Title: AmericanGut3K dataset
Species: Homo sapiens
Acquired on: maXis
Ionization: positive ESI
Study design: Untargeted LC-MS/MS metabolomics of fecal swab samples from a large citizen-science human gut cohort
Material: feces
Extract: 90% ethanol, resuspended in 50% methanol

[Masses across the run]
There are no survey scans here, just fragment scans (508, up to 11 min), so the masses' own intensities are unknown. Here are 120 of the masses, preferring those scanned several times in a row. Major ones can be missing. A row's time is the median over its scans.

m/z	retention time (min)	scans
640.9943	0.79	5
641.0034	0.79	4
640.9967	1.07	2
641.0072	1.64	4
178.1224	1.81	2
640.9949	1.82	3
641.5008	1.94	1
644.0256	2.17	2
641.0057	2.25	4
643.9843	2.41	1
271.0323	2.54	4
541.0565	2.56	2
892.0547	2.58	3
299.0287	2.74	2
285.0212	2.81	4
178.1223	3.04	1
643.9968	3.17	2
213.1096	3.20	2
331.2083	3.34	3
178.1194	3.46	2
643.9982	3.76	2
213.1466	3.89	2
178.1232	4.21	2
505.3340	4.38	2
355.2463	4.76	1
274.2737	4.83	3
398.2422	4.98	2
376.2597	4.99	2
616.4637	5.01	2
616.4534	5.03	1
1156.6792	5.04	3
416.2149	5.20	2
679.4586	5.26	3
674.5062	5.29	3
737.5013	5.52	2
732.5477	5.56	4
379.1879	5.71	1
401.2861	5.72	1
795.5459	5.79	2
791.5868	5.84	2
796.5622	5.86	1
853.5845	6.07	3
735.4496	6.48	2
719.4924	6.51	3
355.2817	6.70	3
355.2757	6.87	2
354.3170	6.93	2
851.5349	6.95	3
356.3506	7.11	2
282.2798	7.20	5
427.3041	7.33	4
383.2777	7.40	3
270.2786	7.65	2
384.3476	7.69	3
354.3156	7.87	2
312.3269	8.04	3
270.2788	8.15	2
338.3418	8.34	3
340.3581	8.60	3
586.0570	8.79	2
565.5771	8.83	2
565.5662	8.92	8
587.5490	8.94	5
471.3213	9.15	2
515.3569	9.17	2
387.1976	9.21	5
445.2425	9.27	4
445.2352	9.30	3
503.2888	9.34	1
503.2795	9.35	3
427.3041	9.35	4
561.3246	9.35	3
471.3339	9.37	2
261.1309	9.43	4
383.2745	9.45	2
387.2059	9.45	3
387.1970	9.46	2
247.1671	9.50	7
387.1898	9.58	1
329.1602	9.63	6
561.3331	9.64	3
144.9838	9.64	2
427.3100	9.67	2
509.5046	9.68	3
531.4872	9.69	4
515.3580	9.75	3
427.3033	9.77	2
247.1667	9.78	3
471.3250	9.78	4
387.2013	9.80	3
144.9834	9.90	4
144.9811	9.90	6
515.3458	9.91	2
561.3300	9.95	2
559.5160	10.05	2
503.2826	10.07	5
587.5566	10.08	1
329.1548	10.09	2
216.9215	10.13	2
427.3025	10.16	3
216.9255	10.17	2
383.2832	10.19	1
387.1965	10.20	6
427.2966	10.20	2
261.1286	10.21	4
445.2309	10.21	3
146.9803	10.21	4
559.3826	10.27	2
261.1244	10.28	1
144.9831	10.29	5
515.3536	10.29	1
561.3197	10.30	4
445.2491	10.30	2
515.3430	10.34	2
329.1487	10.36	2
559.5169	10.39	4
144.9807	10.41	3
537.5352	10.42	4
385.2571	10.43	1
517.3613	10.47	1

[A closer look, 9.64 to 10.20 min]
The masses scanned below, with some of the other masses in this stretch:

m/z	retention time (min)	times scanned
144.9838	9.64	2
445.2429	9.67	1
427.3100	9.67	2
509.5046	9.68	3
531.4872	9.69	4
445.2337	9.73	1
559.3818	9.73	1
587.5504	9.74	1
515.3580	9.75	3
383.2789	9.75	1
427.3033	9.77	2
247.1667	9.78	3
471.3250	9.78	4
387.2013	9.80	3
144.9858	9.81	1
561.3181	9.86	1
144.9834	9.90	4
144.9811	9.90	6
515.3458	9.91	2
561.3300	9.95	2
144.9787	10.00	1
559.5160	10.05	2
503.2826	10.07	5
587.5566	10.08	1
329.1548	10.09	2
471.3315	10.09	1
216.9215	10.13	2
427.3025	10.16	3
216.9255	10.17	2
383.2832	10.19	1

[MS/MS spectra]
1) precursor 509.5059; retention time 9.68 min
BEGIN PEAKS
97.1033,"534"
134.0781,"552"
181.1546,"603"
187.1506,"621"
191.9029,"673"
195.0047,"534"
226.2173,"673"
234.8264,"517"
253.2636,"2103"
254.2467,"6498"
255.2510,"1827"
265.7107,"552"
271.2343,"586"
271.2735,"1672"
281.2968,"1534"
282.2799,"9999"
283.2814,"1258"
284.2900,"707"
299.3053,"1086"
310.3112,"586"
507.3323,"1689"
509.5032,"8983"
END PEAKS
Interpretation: Best ion formula, uncertain: C32H65N2O2+. This scan alone may not settle the call.
Possible structures for C32H64N2O2 [M+H]+ (probability):
9% N-[2-(tetradecanoylamino)ethyl]hexadecanamide, CCCCCCCCCCCCCCCC(=O)NCCNC(=O)CCCCCCCCCCCCC
3% N-[4-(tetradecanoylamino)butyl]tetradecanamide, CCCCCCCCCCCCCC(=O)NCCCCNC(=O)CCCCCCCCCCCCC
88% none of these
Fragment ions:
226.2173 C14H28NO+
253.2636 C16H33N2+
254.2467 C16H32NO+
271.2735 C16H35N2O+
282.2799 C18H36NO+
299.3053 C18H39N2O+
310.3112 C20H40NO+
509.5032 C32H65N2O2+ precursor

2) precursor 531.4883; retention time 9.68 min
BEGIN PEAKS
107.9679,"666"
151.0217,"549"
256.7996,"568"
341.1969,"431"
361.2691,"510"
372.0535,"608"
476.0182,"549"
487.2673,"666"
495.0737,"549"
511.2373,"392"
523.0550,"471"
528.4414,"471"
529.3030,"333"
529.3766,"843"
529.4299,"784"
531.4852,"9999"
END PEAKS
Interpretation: Best ion formula, uncertain: C32H64N2NaO2+. This ion alone may not settle the call.

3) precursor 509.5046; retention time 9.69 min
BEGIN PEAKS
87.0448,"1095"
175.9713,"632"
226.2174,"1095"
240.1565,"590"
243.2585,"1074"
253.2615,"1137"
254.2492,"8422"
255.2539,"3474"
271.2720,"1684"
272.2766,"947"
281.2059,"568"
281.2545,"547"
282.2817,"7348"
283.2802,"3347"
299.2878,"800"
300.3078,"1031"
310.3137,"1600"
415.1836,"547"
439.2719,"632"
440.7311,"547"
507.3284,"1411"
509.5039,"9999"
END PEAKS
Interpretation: Best ion formula, uncertain: C32H65N2O2+.

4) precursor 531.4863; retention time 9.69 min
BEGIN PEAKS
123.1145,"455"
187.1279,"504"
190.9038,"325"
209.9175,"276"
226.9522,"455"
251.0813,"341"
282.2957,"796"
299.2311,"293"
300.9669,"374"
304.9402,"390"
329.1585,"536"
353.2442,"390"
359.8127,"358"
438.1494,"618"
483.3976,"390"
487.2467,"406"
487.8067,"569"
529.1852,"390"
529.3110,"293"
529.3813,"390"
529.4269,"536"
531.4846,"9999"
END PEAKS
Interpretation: Best ion formula, uncertain: C32H64N2NaO2+. This ion alone may not settle the call.

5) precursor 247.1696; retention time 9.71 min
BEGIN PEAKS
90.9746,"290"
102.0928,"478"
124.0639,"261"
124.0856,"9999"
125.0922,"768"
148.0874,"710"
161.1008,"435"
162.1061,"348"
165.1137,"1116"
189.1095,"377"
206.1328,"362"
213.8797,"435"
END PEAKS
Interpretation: Best ion formula, uncertain: C16H23O2+. This scan alone may not settle the call. Some main peaks are unassigned, so the spectrum may be mixed.

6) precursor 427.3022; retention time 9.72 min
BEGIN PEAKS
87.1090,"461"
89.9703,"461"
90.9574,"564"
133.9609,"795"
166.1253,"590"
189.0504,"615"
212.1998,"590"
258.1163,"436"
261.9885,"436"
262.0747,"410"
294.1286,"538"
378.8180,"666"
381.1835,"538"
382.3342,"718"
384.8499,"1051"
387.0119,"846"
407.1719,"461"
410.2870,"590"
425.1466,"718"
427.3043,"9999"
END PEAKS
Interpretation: Best ion formula, uncertain: C22H44NaO6+. This scan alone may not settle the call.

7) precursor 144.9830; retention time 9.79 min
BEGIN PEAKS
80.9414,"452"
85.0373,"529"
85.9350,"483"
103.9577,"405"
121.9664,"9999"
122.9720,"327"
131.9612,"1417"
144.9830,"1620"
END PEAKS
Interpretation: Likely inorganic or metal-containing ion.

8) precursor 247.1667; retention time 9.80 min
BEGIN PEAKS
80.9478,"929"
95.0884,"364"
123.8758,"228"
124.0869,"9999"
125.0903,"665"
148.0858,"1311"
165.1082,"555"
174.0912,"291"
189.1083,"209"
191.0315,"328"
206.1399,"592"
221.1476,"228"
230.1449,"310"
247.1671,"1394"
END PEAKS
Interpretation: Best ion formula, uncertain: C12H19N6+. This scan alone may not settle the call.
Fragment ions:
124.0869 C6H10N3+
148.0858 C8H10N3+ loss of C4H9N3
206.1399 C10H16N5+ loss of C2H3N
247.1671 C12H19N6+ precursor

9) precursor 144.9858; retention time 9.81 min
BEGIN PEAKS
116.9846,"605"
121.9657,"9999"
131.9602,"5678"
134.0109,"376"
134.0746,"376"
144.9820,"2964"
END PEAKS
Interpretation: Likely inorganic or metal-containing ion. This scan alone may not settle the call.

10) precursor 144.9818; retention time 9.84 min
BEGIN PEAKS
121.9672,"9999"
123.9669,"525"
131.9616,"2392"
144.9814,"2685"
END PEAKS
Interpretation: Likely inorganic or metal-containing ion.

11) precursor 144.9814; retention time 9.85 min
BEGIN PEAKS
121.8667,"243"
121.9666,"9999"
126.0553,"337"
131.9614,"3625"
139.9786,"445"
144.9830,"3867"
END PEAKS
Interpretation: Best ion formula, uncertain: C2H7ClO3P+. Some main peaks are unassigned, so the spectrum may be mixed.

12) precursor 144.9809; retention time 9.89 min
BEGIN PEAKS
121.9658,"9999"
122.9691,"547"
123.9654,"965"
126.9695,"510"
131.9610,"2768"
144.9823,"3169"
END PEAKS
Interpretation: Likely inorganic or metal-containing ion.

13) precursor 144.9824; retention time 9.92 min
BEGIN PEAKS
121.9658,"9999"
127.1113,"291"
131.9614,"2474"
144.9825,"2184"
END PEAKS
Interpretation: Best ion formula, uncertain: C5H2N2NaS+. Some main peaks are unassigned, so the spectrum may be mixed.

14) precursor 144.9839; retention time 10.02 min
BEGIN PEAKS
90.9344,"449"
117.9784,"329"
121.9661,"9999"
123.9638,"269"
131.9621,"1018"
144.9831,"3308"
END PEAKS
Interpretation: Best ion formula, uncertain: C5H2N2NaS+. This scan alone may not settle the call. Some main peaks are unassigned, so the spectrum may be mixed.

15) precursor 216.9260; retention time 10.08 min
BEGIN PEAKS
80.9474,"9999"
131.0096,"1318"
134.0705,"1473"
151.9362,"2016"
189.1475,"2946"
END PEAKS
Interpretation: Likely inorganic or metal-containing ion. This scan alone may not settle the call.

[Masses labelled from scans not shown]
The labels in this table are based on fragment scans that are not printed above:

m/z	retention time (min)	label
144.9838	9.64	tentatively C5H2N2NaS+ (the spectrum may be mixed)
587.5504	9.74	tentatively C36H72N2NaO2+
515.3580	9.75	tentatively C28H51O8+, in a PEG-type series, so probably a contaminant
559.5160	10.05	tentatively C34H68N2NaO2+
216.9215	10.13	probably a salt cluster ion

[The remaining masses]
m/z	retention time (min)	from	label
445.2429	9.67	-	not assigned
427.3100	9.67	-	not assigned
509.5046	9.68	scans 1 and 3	tentatively C32H65N2O2+
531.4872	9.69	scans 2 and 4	tentatively C32H64N2NaO2+
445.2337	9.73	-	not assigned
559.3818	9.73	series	probably an ethoxylated polymer, one of a series with steps of C2H4O
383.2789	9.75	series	probably an ethoxylated polymer, one of a series with steps of C2H4O
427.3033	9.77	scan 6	tentatively C22H44NaO6+, in a PEG-type series, so probably a contaminant
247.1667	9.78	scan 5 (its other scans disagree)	tentatively C16H23O2+ (the spectrum may be mixed)
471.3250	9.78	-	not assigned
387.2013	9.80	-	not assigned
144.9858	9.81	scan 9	probably an inorganic or metal-containing ion
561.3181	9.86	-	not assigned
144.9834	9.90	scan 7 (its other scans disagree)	probably an inorganic or metal-containing ion
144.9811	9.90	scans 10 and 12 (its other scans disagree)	probably an inorganic or metal-containing ion
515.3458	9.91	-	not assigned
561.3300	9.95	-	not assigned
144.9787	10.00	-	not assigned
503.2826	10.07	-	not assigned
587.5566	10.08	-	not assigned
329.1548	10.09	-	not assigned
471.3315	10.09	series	probably an ethoxylated polymer, one of a series with steps of C2H4O
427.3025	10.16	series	probably an ethoxylated polymer, one of a series with steps of C2H4O
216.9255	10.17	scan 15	probably an inorganic or metal-containing ion
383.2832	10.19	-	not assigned